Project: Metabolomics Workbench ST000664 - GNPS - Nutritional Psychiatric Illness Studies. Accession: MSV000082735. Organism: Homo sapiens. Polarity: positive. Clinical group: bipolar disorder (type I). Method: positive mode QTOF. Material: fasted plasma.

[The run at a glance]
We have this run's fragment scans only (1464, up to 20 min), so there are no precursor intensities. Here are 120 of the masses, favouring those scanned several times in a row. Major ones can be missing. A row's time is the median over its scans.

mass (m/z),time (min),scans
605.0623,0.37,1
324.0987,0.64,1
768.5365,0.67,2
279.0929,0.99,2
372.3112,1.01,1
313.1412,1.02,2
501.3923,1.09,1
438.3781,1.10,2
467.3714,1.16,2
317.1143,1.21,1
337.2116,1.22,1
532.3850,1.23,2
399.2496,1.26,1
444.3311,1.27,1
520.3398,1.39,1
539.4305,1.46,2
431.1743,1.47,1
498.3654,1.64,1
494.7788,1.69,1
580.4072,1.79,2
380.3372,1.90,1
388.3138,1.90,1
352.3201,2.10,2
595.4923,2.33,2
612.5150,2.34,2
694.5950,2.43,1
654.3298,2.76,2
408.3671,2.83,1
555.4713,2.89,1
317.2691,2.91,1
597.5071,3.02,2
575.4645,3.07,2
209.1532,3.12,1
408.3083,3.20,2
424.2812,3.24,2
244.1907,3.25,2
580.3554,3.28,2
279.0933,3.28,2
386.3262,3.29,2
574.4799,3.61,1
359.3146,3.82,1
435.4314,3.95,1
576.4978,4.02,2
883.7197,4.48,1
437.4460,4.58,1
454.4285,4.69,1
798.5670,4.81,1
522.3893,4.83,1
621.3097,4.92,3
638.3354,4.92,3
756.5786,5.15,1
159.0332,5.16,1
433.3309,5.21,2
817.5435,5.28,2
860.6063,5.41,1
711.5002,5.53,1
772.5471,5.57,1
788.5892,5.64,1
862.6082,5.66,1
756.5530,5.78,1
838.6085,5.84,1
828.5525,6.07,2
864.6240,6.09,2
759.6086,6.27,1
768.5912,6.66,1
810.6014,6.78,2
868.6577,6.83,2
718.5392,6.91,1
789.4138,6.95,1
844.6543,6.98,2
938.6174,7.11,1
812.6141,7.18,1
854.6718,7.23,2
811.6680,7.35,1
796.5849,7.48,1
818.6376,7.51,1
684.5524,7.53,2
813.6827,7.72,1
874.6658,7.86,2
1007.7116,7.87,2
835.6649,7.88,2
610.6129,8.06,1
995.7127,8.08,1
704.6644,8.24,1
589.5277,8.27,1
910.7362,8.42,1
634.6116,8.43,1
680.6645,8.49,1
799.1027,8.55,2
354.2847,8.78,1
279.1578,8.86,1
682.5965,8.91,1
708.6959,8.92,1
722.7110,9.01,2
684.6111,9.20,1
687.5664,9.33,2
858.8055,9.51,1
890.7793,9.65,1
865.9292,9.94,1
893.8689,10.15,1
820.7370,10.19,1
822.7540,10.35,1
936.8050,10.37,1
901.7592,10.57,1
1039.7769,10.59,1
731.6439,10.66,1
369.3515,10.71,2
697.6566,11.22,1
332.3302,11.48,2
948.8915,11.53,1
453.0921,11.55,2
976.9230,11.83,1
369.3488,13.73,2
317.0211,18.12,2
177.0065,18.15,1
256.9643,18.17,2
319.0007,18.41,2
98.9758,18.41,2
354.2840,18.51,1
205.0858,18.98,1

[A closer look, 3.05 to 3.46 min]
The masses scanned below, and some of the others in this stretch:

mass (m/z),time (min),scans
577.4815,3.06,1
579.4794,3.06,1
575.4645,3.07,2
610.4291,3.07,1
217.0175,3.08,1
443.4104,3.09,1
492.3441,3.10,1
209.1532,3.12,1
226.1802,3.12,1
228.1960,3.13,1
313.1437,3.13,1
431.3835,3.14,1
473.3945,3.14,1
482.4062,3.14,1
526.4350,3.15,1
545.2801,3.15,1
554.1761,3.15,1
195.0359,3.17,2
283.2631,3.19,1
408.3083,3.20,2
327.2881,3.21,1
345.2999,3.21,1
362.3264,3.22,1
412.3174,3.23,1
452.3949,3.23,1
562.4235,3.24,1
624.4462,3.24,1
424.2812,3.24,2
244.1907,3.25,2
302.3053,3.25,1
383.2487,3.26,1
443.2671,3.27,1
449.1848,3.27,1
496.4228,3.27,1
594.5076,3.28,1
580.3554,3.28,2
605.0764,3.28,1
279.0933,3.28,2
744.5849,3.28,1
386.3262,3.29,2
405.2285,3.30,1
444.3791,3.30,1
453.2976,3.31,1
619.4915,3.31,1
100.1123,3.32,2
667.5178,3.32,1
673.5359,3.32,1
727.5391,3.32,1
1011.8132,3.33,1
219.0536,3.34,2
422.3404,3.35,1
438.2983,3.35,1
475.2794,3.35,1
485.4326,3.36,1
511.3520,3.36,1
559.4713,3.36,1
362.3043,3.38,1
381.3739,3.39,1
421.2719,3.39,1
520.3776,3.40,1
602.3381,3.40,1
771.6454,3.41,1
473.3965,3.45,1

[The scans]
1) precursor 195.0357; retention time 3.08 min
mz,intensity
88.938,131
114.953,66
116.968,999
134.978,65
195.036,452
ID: Likely inorganic or metal-containing ion. Confidence 0.80.

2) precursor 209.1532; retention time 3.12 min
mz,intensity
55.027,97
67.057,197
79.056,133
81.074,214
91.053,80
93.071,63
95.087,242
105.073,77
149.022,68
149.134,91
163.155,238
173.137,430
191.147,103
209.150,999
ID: Precursor loses C2H4O2 to 149.134. By mass alone: 149.134 C11H17+, 93.071 C7H9+. No formula scored well. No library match.

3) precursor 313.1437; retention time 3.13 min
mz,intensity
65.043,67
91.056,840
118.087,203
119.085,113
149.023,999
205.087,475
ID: [M+H]+ of C19H20O4; probably Benzyl butyl phthalate, CCCCOC(=O)c1ccccc1C(=O)OCc1ccccc1 or a near isomer. Confidence 0.80. Class: Benzene and substituted derivatives.
Ranked candidates for C19H20O4 [M+H]+:
Benzyl butyl phthalate, CCCCOC(=O)c1ccccc1C(=O)OCc1ccccc1: 0.46
something else: 0.54
Assigned peaks:
91.056 C7H7+
119.085 C9H11+
149.023 C8H5O3+
205.087 C12H13O3+

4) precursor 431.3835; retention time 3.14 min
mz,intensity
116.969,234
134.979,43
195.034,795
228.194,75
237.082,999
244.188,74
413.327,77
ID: Tentative composition C29H51O2+. A better scan would help confirm this. Much of the strong signal is not assigned to this ion.

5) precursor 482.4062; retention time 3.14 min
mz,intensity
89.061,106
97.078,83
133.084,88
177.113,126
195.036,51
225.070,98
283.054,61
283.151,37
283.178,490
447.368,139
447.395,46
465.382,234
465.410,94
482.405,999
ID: C25H56NO7+; most likely C25H52O7 as [M+NH4]+. No structure assigned. Confidence 0.89. Class: Organooxygen compounds.
Ranked candidates for C25H52O7 [M+NH4]+:
CCCCCCCCCCCCCOCCOCCOCCOCCOCCOCCO: 0.22
CCCCCCCCCCCC(C)OCCOCCOCCOCCOCCOCCO (in silico): 0.10
something else: 0.68
Assigned peaks:
283.178 C12H27O7+
447.368 C25H51O6+ (loss of H2O + NH3)
465.382 C25H53O7+ (loss of NH3)
482.405 C25H56NO7+ (precursor)

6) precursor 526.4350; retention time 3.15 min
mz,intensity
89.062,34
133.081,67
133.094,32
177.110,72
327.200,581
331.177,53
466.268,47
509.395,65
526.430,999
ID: C27H60NO8+; most likely C27H56O8 as [M+NH4]+. No structure assigned. A better scan would help confirm this. Confidence 0.86.
Ranked candidates for C27H56O8 [M+NH4]+:
CCCCCCCCCCCCCOCCOCCOCCOCCOCCOCCOCCO: 0.07
CCCCCCCCCCCC(C)OCCOCCOCCOCCOCCOCCOCCO (in silico): 0.05
something else: 0.88
Assigned peaks:
327.200 C14H31O8+
526.430 C27H60NO8+ (precursor)

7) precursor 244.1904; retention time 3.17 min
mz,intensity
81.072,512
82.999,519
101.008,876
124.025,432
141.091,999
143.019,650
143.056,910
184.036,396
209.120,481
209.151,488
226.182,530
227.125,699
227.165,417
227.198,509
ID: Precursor loses NH3 to 227.165, H2O to 226.182. No formula scored well. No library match.

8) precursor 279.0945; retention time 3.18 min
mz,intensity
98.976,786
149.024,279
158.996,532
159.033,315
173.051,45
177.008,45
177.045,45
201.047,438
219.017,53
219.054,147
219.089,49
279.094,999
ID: Composition C18H16OP+; not identified further. Much of the strong signal is not assigned to this ion.

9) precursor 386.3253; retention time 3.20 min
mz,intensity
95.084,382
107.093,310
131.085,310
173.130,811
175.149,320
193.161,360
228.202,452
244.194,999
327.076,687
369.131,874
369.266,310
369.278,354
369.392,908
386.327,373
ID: Tentative composition C22H44NO4+. Another ion of the same compound would help confirm this. Much of the strong signal is not assigned to this ion.

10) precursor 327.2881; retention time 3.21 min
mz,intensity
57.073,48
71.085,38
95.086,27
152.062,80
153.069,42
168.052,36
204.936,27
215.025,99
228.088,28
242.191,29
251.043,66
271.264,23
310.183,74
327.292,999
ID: Tentative composition C20H39O3+. Another ion of the same compound would help confirm this.

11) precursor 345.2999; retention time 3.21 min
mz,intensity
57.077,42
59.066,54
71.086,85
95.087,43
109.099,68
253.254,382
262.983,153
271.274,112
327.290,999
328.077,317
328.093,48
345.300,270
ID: C20H41O4+; most likely C20H40O4 as [M+H]+. No structure assigned. Confidence 0.87. Class: Glycerolipids. A better scan would help confirm this.
Assigned peaks:
71.086 C5H11+
253.254 C17H33O+ (loss of C3H8O3)
327.290 C20H39O3+ (loss of H2O)
345.300 C20H41O4+ (precursor)

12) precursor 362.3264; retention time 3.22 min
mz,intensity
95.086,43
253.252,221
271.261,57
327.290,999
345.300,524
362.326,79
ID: Appears at about the same time as scan 11, and the two masses fit one molecule, C20H40O4, as [M+H]+ there and [M+NH4]+ here. Probably MG 17:0, C20H40O4, as [M+NH4]+. Confidence 0.83.
Assigned peaks:
95.086 C7H11+
253.252 C17H33O+
271.261 C17H35O2+ (loss of C3H9NO2)
327.290 C20H39O3+ (loss of H2O + NH3)
345.300 C20H41O4+ (loss of NH3)
362.326 C20H44NO4+ (precursor)

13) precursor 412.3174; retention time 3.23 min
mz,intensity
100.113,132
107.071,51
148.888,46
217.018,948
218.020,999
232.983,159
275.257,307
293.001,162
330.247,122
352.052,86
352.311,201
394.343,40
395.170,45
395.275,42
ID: By mass alone: 107.071 C4H11O3+, 100.113 C6H14N+. No formula scored well. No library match.

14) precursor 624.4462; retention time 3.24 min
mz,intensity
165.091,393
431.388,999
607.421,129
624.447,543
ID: C35H62NO8+; most likely C35H58O8 as [M+NH4]+. No structure assigned. Confidence 1.00. Class: Prenol lipids.
Ranked candidates for C35H58O8 [M+NH4]+:
Cc1c(C)c2c(c(C)c1OC1OC(C(=O)O)C(O)C(O)C1O)CCC(C)(CCCC(C)CCCC(C)CCCC(C)C)O2 (in silico): 0.23
something else: 0.77
Assigned peaks:
165.091 C10H13O2+
431.388 C29H51O2+
607.421 C35H59O8+ (loss of NH3)
624.447 C35H62NO8+ (precursor)

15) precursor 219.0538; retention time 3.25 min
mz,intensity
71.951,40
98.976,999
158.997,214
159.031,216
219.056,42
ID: Likely metal adduct ion. Confidence 0.60.

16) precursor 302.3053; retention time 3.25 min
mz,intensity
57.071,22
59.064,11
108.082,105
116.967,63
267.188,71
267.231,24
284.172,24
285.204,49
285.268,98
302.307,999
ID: Tentative composition C18H40NO2+.

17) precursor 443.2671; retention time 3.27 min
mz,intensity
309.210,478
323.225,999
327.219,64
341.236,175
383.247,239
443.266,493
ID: Precursor loses C2H4O2 to 383.247. Candidate ion formulas, none certain: C29H35N2O2+ 0.27. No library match.

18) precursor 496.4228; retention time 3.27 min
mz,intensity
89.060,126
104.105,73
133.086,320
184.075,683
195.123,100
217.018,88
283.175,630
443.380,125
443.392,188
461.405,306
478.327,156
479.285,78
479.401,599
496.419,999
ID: Precursor loses NH3 to 479.401. By mass alone: 89.060 C4H9O2+. No formula scored well. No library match.

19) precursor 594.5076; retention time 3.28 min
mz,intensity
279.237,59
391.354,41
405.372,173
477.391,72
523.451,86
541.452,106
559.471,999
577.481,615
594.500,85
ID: C36H68NO5+; most likely C36H64O5 as [M+NH4]+. No structure assigned. Confidence 0.86.
Assigned peaks:
405.372 C27H49O2+
477.391 C30H53O4+
523.451 C36H59O2+
559.471 C36H63O4+ (loss of H2O + NH3)
577.481 C36H65O5+ (loss of NH3)

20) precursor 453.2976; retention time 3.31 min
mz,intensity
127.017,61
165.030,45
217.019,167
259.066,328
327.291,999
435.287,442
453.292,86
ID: C22H46O7P+; most likely C22H45O7P as [M+H]+. No structure assigned. Confidence 0.75.
Ranked candidates for C22H45O7P [M+H]+:
CCCCCCCCCCCCCCCCC(=O)OCC(O)COP(=O)(OC)OC (in silico): 0.16
something else: 0.84
Assigned peaks:
127.017 C2H8O4P+
165.030 C5H10O4P+
327.291 C20H39O3+
435.287 C22H44O6P+ (loss of H2O)

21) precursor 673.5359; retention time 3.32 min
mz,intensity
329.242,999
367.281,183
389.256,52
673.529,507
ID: Candidate ion formulas, none certain: C37H73N2O8+ 0.12. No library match.

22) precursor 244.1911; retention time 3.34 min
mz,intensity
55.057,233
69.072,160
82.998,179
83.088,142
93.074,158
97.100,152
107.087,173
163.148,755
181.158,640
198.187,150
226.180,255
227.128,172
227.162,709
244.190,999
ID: Composition C13H26NO3+; not identified further. A better scan would help confirm this.

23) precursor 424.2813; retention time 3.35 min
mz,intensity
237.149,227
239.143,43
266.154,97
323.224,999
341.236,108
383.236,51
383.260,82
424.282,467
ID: Candidate ion formulas, none certain: C27H38NO3+ 0.22. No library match.

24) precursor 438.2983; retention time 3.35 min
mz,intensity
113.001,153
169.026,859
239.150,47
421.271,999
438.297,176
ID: Precursor loses NH3 to 421.271. Candidate ion formulas, none certain: C21H45NO6P+ 0.49. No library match.

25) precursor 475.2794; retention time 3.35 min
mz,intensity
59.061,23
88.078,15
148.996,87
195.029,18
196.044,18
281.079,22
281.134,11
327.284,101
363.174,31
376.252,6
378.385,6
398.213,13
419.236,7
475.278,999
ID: Elutes with scan 20, and the two masses fit one molecule, C22H45O7P, as [M+H]+ there and [M+Na]+ here. That would make the ion C22H45NaO7P+.

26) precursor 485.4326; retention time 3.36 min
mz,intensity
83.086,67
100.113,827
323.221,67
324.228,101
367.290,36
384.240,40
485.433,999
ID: By mass alone: 100.113 C6H14N+, 83.086 C6H11+. Candidate ion formulas, none certain: C28H57N2O4+ 0.18. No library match.

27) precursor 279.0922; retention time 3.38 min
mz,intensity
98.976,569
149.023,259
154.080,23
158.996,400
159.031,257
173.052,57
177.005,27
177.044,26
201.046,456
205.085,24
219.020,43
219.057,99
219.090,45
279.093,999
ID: Composition C18H16OP+; not identified further. Much of the strong signal is not assigned to this ion.

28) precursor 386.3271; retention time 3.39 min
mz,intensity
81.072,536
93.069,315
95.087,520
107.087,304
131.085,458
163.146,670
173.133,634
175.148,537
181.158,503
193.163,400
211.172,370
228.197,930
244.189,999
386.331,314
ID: By mass alone: 173.133 C13H17+. No formula scored well. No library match.

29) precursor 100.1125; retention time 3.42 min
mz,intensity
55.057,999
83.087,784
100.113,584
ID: Composition C6H14N+; not identified further.

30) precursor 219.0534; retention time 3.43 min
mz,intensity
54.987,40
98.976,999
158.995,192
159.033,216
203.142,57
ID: Likely metal adduct ion. Confidence 0.60.

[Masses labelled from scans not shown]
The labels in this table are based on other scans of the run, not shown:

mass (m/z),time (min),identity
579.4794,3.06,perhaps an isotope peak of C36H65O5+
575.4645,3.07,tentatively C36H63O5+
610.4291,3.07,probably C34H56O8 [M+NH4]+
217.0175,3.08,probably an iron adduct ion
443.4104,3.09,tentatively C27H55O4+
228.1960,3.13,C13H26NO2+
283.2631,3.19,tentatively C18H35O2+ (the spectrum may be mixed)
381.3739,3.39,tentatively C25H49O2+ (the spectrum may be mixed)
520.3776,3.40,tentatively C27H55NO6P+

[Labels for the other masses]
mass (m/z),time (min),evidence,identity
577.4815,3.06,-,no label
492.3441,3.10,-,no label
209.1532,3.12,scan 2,no label
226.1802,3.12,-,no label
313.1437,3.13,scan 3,"likely Benzyl butyl phthalate or an isomer, C19H20O4 [M+H]+, usually a lab contaminant"
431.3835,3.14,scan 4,tentatively C29H51O2+ (the spectrum may be mixed)
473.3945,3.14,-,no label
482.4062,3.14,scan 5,probably C25H52O7 [M+NH4]+
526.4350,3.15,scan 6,probably C27H56O8 [M+NH4]+
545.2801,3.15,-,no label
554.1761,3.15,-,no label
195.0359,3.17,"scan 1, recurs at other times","probably an inorganic or metal-containing ion (perhaps background, or a peak's tail)"
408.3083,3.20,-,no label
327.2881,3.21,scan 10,tentatively C20H39O3+
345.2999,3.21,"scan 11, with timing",probably [M+H]+ of the molecule that gives 362.3264 (likely MG 17:0)
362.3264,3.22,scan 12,"likely MG 17:0, C20H40O4 [M+NH4]+"
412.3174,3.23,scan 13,no label
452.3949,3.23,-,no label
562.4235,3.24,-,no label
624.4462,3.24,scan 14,probably C35H58O8 [M+NH4]+
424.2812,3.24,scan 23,no label
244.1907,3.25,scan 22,probably C13H26NO3+
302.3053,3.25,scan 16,tentatively C18H40NO2+
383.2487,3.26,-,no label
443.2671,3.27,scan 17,no label
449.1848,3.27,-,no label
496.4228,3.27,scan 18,no label
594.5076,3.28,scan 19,probably C36H64O5 [M+NH4]+
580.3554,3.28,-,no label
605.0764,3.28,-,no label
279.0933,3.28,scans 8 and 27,probably C18H16OP+ (the spectrum may be mixed)
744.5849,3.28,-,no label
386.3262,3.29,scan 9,tentatively C22H44NO4+ (the spectrum may be mixed)
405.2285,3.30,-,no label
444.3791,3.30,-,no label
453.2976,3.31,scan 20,probably C22H45O7P [M+H]+
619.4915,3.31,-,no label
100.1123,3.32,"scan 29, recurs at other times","probably C6H14N+ (perhaps background, or a peak's tail)"
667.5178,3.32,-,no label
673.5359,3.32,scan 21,no label
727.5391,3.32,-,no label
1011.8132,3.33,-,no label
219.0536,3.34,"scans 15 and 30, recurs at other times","probably a metal adduct ion (perhaps background, or a peak's tail)"
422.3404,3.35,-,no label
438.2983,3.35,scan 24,no label
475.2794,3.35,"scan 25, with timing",probably [M+Na]+ of the molecule that gives 453.2976 (C22H45O7P)
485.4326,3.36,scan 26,no label
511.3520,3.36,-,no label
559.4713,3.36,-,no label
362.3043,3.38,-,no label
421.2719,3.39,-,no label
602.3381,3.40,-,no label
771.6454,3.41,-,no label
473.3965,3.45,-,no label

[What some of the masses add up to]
- At 3.22 min, 2 masses probably come from one molecule, likely MG 17:0 (C20H40O4): 362.3264 [M+NH4]+ and 345.2999 [M+H]+.
- At 3.31 min, 2 masses probably come from one molecule, C22H45O7P: 453.2976 [M+H]+ and 475.2794 [M+Na]+.